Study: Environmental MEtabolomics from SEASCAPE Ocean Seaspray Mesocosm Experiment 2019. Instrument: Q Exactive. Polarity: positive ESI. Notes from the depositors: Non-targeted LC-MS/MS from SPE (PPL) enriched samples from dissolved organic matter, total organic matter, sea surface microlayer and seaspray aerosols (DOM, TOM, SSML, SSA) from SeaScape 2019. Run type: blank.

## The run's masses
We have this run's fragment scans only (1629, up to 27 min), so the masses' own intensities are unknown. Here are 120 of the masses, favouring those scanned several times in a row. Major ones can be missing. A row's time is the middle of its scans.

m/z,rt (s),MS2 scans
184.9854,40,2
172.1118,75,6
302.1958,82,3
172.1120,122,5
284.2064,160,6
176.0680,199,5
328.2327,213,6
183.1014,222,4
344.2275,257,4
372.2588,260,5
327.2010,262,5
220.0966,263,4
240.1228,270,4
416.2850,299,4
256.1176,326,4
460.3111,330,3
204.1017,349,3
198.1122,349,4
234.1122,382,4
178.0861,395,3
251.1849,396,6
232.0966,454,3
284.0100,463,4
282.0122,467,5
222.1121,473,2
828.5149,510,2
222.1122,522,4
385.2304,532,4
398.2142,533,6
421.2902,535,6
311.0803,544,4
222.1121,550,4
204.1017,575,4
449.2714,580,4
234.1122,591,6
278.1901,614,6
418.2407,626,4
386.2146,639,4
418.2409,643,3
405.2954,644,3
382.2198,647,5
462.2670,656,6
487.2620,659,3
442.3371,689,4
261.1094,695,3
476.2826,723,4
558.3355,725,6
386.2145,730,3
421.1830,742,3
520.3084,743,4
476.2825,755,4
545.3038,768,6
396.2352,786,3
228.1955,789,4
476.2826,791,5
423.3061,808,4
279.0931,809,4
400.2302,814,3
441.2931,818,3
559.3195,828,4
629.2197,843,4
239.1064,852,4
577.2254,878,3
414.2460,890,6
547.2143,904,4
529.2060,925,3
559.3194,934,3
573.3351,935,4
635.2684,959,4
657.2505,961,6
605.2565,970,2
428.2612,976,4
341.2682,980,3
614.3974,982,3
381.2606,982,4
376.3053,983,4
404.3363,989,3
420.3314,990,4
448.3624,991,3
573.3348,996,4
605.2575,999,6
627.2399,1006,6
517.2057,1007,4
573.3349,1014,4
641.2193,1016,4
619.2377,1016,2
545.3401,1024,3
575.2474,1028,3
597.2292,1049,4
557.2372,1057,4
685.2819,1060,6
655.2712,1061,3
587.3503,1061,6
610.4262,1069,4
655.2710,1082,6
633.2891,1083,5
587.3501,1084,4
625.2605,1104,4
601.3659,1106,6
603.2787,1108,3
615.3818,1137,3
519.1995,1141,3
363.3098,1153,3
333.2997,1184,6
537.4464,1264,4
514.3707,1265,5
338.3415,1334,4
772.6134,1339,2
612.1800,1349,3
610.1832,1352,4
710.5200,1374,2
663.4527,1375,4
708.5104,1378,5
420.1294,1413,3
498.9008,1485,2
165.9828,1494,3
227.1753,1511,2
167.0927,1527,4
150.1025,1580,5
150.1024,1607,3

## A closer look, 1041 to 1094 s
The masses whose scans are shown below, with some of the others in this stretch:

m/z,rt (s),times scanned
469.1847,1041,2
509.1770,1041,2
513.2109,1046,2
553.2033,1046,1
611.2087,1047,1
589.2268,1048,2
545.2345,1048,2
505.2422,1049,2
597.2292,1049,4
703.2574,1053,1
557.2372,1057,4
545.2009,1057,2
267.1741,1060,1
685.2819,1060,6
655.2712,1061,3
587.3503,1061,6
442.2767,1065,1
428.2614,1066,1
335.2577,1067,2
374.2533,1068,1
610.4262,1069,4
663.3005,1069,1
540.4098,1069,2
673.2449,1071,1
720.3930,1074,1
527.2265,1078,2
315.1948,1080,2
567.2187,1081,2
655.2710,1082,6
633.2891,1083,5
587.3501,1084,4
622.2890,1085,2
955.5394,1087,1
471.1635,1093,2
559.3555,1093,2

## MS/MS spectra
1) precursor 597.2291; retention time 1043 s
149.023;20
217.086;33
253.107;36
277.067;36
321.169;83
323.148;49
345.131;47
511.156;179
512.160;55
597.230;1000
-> C30H38NaO11+; most likely C30H38O11 as [M+Na]+. No structure assigned. Another ion of the same compound would help confirm this.
Annotated peaks: 149.023 = C8H5O3+; 217.086 = C13H13O3+; 253.107 = C13H17O5+; 277.067 = C12H14NaO6+; 321.169 = C18H25O5+; 323.148 = C17H23O6+; 345.131 = C17H22NaO6+; 511.156 = C25H28NaO10+ (C5H10O lost); 597.230 = C30H38NaO11+ (precursor)

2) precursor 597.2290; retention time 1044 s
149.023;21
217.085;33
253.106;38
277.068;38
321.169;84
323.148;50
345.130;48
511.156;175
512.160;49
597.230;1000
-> C30H38NaO11+; most likely C30H38O11 as [M+Na]+. No structure assigned. Another ion of the same compound would help confirm this.
Annotated peaks: 149.023 = C8H5O3+; 217.085 = C13H13O3+; 253.106 = C13H17O5+; 277.068 = C12H14NaO6+; 321.169 = C18H25O5+; 323.148 = C17H23O6+; 345.130 = C17H22NaO6+; 511.156 = C25H28NaO10+ (C5H10O lost); 597.230 = C30H38NaO11+ (precursor)

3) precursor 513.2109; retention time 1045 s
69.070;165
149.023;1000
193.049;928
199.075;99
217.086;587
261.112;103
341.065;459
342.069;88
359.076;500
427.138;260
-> Ion formula probably C28H33O9+.
Annotated peaks: 69.070 = C5H9+; 149.023 = C8H5O3+; 193.049 = C10H9O4+; 199.075 = C13H11O2+; 217.086 = C13H13O3+; 261.112 = C15H17O4+; 341.065 = C18H13O7+; 359.076 = C18H15O8+; 427.138 = C23H23O8+ (C5H10O lost)

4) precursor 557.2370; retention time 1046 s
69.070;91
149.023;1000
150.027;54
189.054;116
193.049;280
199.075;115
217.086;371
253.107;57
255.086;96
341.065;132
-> Ion formula probably C30H37O10+.
Annotated peaks: 69.070 = C5H9+; 149.023 = C8H5O3+; 189.054 = C11H9O3+; 193.049 = C10H9O4+; 199.075 = C13H11O2+; 217.086 = C13H13O3+; 253.107 = C13H17O5+; 255.086 = C12H15O6+; 341.065 = C18H13O7+

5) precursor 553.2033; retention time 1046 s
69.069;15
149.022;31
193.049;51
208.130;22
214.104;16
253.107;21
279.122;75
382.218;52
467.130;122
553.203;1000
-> Ion formula probably C28H34NaO10+.
Annotated peaks: 69.069 = C5H9+; 149.022 = C8H5O3+; 193.049 = C10H9O4+; 253.107 = C13H17O5+; 279.122 = C15H19O5+; 467.130 = C23H24NaO9+ (C5H10O lost); 553.203 = C28H34NaO10+ (precursor)

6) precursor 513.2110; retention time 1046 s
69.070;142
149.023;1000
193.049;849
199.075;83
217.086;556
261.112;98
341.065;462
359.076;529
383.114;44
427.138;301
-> Ion formula probably C28H33O9+.
Annotated peaks: 69.070 = C5H9+; 149.023 = C8H5O3+; 193.049 = C10H9O4+; 199.075 = C13H11O2+; 217.086 = C13H13O3+; 261.112 = C15H17O4+; 341.065 = C18H13O7+; 359.076 = C18H15O8+; 427.138 = C23H23O8+ (C5H10O lost)

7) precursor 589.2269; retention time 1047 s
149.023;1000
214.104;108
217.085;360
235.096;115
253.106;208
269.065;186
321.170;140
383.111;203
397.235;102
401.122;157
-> C30H37O12+; most likely C30H36O12 as [M+H]+. No structure assigned.
Annotated peaks: 149.023 = C8H5O3+; 217.085 = C13H13O3+; 235.096 = C13H15O4+; 253.106 = C13H17O5+; 269.065 = C12H13O7+; 321.170 = C18H25O5+; 383.111 = C21H19O7+; 401.122 = C21H21O8+

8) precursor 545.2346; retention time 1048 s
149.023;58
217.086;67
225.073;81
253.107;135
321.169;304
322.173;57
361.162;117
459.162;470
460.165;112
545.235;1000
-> C27H38NaO10+; most likely C27H38O10 as [M+Na]+. No structure assigned.
Annotated peaks: 149.023 = C8H5O3+; 217.086 = C13H13O3+; 225.073 = C9H14NaO5+; 253.107 = C13H17O5+; 321.169 = C18H25O5+; 361.162 = C18H26NaO6+; 459.162 = C22H28NaO9+ (C5H10O lost); 545.235 = C27H38NaO10+ (precursor)

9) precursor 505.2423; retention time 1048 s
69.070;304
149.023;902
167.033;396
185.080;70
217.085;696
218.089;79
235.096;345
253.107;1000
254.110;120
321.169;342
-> Appears at about the same time as scan 8, and together they fit one molecule, C27H38O10, as [M+Na]+ there and [M+H-H2O]+ here. The ion is then C27H37O9+.
Annotated peaks: 69.070 = C5H9+; 149.023 = C8H5O3+; 167.033 = C8H7O4+; 185.080 = C9H13O4+; 217.085 = C13H13O3+; 235.096 = C13H15O4+; 253.107 = C13H17O5+; 321.169 = C18H25O5+

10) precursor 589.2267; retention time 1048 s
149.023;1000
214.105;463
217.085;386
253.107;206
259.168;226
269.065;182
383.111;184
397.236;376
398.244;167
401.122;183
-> C30H37O12+; most likely C30H36O12 as [M+H]+. No structure assigned.
Annotated peaks: 149.023 = C8H5O3+; 217.085 = C13H13O3+; 253.107 = C13H17O5+; 259.168 = C17H23O2+; 269.065 = C12H13O7+; 383.111 = C21H19O7+; 397.236 = C25H33O4+; 398.244 = C25H34O4+•; 401.122 = C21H21O8+

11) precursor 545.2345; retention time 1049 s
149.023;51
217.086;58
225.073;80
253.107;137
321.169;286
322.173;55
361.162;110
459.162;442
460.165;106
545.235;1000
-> C27H38NaO10+; most likely C27H38O10 as [M+Na]+. No structure assigned.
Annotated peaks: 149.023 = C8H5O3+; 217.086 = C13H13O3+; 225.073 = C9H14NaO5+; 253.107 = C13H17O5+; 321.169 = C18H25O5+; 361.162 = C18H26NaO6+; 459.162 = C22H28NaO9+ (C5H10O lost); 545.235 = C27H38NaO10+ (precursor)

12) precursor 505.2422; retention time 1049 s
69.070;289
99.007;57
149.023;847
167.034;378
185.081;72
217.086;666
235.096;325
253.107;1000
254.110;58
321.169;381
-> Appears at about the same time as scan 8, and together they fit one molecule, C27H38O10, as [M+Na]+ there and [M+H-H2O]+ here. So this ion is probably C27H37O9+.
Annotated peaks: 69.070 = C5H9+; 99.007 = C4H3O3+; 149.023 = C8H5O3+; 167.034 = C8H7O4+; 185.081 = C9H13O4+; 217.086 = C13H13O3+; 235.096 = C13H15O4+; 253.107 = C13H17O5+; 321.169 = C18H25O5+

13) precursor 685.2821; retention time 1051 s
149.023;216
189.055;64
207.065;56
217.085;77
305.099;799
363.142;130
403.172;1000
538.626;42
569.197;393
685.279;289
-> C34H46NaO13+; most likely C34H46O13 as [M+Na]+. No structure assigned.
Annotated peaks: 149.023 = C8H5O3+; 189.055 = C11H9O3+; 207.065 = C11H11O4+; 217.085 = C13H13O3+; 305.099 = C14H18NaO6+; 403.172 = C20H28NaO7+; 569.197 = C28H34NaO11+; 685.279 = C34H46NaO13+ (precursor)

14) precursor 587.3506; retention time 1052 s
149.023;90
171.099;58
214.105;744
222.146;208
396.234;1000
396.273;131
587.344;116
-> Tentative formulas, best first: C27H52N2NaO10+ 0.10. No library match.

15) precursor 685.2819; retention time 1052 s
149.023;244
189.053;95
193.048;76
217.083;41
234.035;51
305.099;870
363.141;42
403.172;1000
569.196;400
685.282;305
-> C34H46NaO13+; most likely C34H46O13 as [M+Na]+. No structure assigned.
Annotated peaks: 149.023 = C8H5O3+; 193.048 = C8H10NaO4+; 217.083 = C11H14NaO3+; 305.099 = C14H18NaO6+; 363.141 = C17H24NaO7+; 403.172 = C20H28NaO7+; 569.196 = C28H34NaO11+; 685.282 = C34H46NaO13+ (precursor)

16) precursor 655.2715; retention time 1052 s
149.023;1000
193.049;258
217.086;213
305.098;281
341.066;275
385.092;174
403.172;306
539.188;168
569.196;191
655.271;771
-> Ion formula probably C33H44NaO12+.
Annotated peaks: 149.023 = C8H5O3+; 193.049 = C10H9O4+; 217.086 = C13H13O3+; 305.098 = C14H18NaO6+; 341.066 = C18H13O7+; 403.172 = C20H28NaO7+; 539.188 = C27H32NaO10+; 655.271 = C33H44NaO12+ (precursor)

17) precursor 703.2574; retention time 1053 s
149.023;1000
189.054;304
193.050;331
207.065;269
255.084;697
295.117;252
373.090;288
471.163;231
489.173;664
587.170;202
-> C33H44NaO15+; most likely C33H44O15 as [M+Na]+. No structure assigned.
Annotated peaks: 149.023 = C8H5O3+; 189.054 = C11H9O3+; 193.050 = C10H9O4+; 207.065 = C11H11O4+; 255.084 = C10H16NaO6+; 295.117 = C15H19O6+; 373.090 = C17H18NaO8+; 587.170 = C27H32NaO13+

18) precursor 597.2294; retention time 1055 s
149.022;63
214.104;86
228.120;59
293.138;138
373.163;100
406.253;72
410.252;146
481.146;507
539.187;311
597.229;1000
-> Ion formula probably C30H38NaO11+. Another ion of the same compound would help confirm this.
Annotated peaks: 149.022 = C8H5O3+; 293.138 = C16H21O5+; 373.163 = C21H25O6+; 481.146 = C24H26NaO9+; 539.187 = C27H32NaO10+ (C3H6O lost); 597.229 = C30H38NaO11+ (precursor)

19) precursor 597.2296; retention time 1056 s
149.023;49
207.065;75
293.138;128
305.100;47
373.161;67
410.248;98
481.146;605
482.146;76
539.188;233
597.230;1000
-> Ion formula probably C30H38NaO11+. Another ion of the same compound would help confirm this.
Annotated peaks: 149.023 = C8H5O3+; 207.065 = C11H11O4+; 293.138 = C16H21O5+; 305.100 = C14H18NaO6+; 373.161 = C19H26NaO6+; 481.146 = C24H26NaO9+; 539.188 = C27H32NaO10+ (C3H6O lost); 597.230 = C30H38NaO11+ (precursor)

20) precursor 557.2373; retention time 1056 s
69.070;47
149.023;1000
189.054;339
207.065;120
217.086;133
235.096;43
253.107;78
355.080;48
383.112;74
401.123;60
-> Ion formula probably C30H37O10+.
Annotated peaks: 69.070 = C5H9+; 149.023 = C8H5O3+; 189.054 = C11H9O3+; 207.065 = C11H11O4+; 217.086 = C13H13O3+; 235.096 = C13H15O4+; 253.107 = C13H17O5+; 355.080 = C19H15O7+; 383.112 = C21H19O7+; 401.123 = C21H21O8+

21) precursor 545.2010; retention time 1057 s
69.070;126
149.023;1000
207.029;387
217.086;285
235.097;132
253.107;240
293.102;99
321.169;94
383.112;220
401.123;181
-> Ion formula probably C28H33O11+.
Annotated peaks: 69.070 = C5H9+; 149.023 = C8H5O3+; 207.029 = C10H7O5+; 217.086 = C13H13O3+; 235.097 = C13H15O4+; 253.107 = C13H17O5+; 293.102 = C15H17O6+; 321.169 = C18H25O5+; 383.112 = C21H19O7+; 401.123 = C21H21O8+

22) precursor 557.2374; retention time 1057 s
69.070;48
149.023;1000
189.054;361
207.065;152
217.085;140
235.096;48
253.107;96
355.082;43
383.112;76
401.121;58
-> Ion formula probably C30H37O10+.
Annotated peaks: 69.070 = C5H9+; 149.023 = C8H5O3+; 189.054 = C11H9O3+; 207.065 = C11H11O4+; 217.085 = C13H13O3+; 235.096 = C13H15O4+; 253.107 = C13H17O5+; 383.112 = C21H19O7+; 401.121 = C21H21O8+

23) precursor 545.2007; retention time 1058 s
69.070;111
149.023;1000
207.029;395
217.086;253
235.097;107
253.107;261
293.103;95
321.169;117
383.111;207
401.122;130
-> Ion formula probably C28H33O11+.
Annotated peaks: 69.070 = C5H9+; 149.023 = C8H5O3+; 207.029 = C10H7O5+; 217.086 = C13H13O3+; 235.097 = C13H15O4+; 253.107 = C13H17O5+; 321.169 = C18H25O5+; 383.111 = C21H19O7+; 401.122 = C21H21O8+

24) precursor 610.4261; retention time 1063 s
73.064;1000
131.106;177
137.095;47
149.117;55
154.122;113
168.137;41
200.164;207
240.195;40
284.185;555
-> Small ions: 154.122 C9H16NO+, 149.117 C7H17O3+, 131.106 C7H15O2+, 73.064 C4H9O+. Formula: undetermined. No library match.

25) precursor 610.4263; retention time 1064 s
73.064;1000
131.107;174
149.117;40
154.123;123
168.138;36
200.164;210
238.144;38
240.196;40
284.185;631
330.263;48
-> Small ions: 154.123 C9H16NO+, 131.107 C7H15O2+, 73.064 C4H9O+. Formula: undetermined. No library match.

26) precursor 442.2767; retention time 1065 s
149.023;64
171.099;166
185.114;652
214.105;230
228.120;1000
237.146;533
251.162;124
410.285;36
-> Tentative formulas, best first: C21H41NNaO7+ 0.14. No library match.

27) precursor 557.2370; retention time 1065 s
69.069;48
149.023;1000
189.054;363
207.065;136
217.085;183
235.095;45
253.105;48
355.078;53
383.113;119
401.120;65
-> Ion formula probably C30H37O10+.
Annotated peaks: 69.069 = C5H9+; 149.023 = C8H5O3+; 189.054 = C11H9O3+; 207.065 = C11H11O4+; 217.085 = C13H13O3+; 383.113 = C21H19O7+

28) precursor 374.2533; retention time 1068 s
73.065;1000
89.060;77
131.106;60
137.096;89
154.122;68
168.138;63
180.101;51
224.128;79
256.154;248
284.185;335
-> C19H36NO6+; most likely C19H35NO6 as [M+H]+. No structure assigned.
Annotated peaks: 73.065 = C4H9O+; 89.060 = C4H9O2+; 131.106 = C7H15O2+; 137.096 = C9H13O+; 154.122 = C9H16NO+; 168.138 = C10H18NO+; 180.101 = C10H14NO2+; 256.154 = C13H22NO4+; 284.185 = C15H26NO4+ (C4H10O2 lost)

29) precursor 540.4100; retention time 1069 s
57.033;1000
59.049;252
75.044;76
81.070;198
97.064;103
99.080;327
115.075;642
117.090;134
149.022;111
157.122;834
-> C27H58NO9+; most likely C27H54O9 as [M+NH4]+. No structure assigned. Class: Organooxygen compounds.
Candidates for C27H54O9 [M+NH4]+, with the chance of each: C=CCOCC(C)OCC(C)OCC(C)OCC(C)OCC(C)OCC(C)OCC(C)OCC(C)O (in silico) (0.19); C=CCOC(C)COC(C)COC(C)COC(C)COC(C)COC(C)COC(C)COC(C)CO (in silico) (0.03); not listed (0.78)
Annotated peaks: 57.033 = C3H5O+; 59.049 = C3H7O+; 75.044 = C3H7O2+; 81.070 = C6H9+; 97.064 = C6H9O+; 99.080 = C6H11O+; 115.075 = C6H11O2+; 117.090 = C6H13O2+; 149.022 = C8H5O3+; 157.122 = C9H17O2+

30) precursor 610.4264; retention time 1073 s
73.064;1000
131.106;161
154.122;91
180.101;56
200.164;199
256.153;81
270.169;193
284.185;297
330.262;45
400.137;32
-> Small ions: 131.106 C7H15O2+, 73.064 C4H9O+. Formula: undetermined. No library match.

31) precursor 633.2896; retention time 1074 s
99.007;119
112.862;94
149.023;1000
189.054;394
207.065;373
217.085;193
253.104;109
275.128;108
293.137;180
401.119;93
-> Ion formula probably C33H45O12+.
Annotated peaks: 99.007 = C4H3O3+; 149.023 = C8H5O3+; 189.054 = C11H9O3+; 207.065 = C11H11O4+; 217.085 = C13H13O3+

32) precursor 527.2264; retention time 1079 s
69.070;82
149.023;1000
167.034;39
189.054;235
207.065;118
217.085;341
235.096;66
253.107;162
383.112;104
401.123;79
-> Ion formula probably C29H35O9+.
Annotated peaks: 69.070 = C5H9+; 149.023 = C8H5O3+; 189.054 = C11H9O3+; 207.065 = C11H11O4+; 217.085 = C13H13O3+; 235.096 = C13H15O4+; 253.107 = C13H17O5+; 383.112 = C21H19O7+; 401.123 = C21H21O8+

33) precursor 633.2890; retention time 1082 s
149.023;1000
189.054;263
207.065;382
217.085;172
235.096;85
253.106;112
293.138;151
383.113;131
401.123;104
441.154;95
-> Ion formula probably C33H45O12+.
Annotated peaks: 149.023 = C8H5O3+; 189.054 = C11H9O3+; 207.065 = C11H11O4+; 217.085 = C13H13O3+; 235.096 = C13H15O4+; 253.106 = C13H17O5+; 293.138 = C16H21O5+; 383.113 = C21H19O7+; 401.123 = C21H21O8+; 441.154 = C24H25O8+

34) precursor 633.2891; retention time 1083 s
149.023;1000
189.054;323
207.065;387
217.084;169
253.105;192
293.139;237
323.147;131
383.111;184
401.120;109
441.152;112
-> Ion formula probably C33H45O12+.
Annotated peaks: 149.023 = C8H5O3+; 189.054 = C11H9O3+; 207.065 = C11H11O4+; 383.111 = C21H19O7+

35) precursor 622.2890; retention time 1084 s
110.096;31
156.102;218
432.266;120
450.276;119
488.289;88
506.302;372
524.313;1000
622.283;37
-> Precursor loses H3PO4 to 524.313. Small ions: 156.102 C8H14NO2+. Tentative formulas, best first: C33H46NNaO7P+ 0.13. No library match.

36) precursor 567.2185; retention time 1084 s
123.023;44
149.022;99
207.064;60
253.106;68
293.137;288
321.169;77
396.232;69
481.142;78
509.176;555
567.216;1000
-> Ion formula probably C29H36NaO10+.
Annotated peaks: 149.022 = C8H5O3+; 207.064 = C11H11O4+; 253.106 = C13H17O5+; 293.137 = C16H21O5+; 321.169 = C18H25O5+; 509.176 = C26H30NaO9+ (C3H6O lost); 567.216 = C29H36NaO10+ (precursor)

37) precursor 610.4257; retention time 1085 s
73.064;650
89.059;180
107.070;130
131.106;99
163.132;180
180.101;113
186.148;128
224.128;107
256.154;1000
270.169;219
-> Small ions: 163.132 C8H19O3+, 131.106 C7H15O2+, 107.070 C4H11O3+, 89.059 C4H9O2+, 73.064 C4H9O+. Formula: undetermined. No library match.

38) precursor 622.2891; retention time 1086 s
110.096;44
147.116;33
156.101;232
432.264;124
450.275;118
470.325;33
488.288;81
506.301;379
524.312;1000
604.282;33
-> Precursor loses H3PO4 to 524.312. Small ions: 156.101 C8H14NO2+. Formula: undetermined. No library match.

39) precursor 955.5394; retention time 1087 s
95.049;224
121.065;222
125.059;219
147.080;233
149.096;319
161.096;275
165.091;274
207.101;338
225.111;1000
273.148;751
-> Small ions: 165.091 C10H13O2+, 149.096 C10H13O+, 125.059 C7H9O2+, 121.065 C8H9O+, 95.049 C6H7O+. Formula: undetermined. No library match.

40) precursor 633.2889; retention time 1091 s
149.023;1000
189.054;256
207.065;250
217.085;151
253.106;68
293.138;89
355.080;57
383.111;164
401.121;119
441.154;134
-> Ion formula probably C33H45O12+.
Annotated peaks: 149.023 = C8H5O3+; 189.054 = C11H9O3+; 207.065 = C11H11O4+; 217.085 = C13H13O3+; 253.106 = C13H17O5+; 293.138 = C16H21O5+; 355.080 = C19H15O7+; 383.111 = C21H19O7+; 441.154 = C24H25O8+

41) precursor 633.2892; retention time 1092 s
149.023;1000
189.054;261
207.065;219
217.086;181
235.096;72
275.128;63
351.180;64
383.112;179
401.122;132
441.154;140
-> Ion formula probably C33H45O12+.
Annotated peaks: 149.023 = C8H5O3+; 189.054 = C11H9O3+; 207.065 = C11H11O4+; 217.086 = C13H13O3+; 235.096 = C13H15O4+; 275.128 = C16H19O4+; 351.180 = C19H27O6+; 383.112 = C21H19O7+; 401.122 = C21H21O8+; 441.154 = C24H25O8+

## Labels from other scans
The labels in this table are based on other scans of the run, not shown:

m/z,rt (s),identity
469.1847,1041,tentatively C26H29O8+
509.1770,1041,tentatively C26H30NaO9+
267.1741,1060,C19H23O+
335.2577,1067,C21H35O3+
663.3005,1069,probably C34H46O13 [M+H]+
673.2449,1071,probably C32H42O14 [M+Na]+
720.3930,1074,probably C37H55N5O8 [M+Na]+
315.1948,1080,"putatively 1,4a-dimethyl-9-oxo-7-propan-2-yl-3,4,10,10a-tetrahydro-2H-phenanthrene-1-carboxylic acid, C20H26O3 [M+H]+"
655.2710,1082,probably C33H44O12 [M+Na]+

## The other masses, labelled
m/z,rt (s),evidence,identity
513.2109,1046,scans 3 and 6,tentatively C28H33O9+
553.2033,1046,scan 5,tentatively C28H34NaO10+
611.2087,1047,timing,probably [M+Na]+ of the molecule that gives 589.2268 (C30H36O12)
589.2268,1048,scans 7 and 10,probably C30H36O12 [M+H]+
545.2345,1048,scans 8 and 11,probably C27H38O10 [M+Na]+
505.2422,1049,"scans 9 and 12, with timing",probably [M+H-H2O]+ of the molecule that gives 545.2345 (C27H38O10)
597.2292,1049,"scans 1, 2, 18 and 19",probably C30H38O11 [M+Na]+
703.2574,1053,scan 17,probably C33H44O15 [M+Na]+
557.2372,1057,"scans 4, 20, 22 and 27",tentatively C30H37O10+
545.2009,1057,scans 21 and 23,tentatively C28H33O11+
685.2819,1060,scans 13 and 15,probably C34H46O13 [M+Na]+
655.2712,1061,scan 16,tentatively C33H44NaO12+
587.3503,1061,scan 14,unlabelled
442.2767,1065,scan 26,unlabelled
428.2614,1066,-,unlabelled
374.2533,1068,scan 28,probably C19H35NO6 [M+H]+
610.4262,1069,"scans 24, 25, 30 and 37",unlabelled
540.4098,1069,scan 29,probably C27H54O9 [M+NH4]+
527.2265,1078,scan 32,tentatively C29H35O9+
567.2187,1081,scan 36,tentatively C29H36NaO10+
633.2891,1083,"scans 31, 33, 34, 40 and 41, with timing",probably [M+H]+ of the molecule that gives 655.2710 (C33H44O12)
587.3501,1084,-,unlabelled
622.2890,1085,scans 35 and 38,unlabelled
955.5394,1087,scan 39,unlabelled
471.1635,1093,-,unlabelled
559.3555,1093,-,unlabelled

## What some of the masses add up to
- At 1048 s, 2 masses probably come from one molecule, C30H36O12: 589.2268 [M+H]+ and 611.2087 [M+Na]+.
- At 1048 s, 2 masses probably come from one molecule, C27H38O10: 545.2345 [M+Na]+ and 505.2422 [M+H-H2O]+.
- At 1082 s, 2 masses probably come from one molecule, C33H44O12: 655.2710 [M+Na]+ and 633.2891 [M+H]+.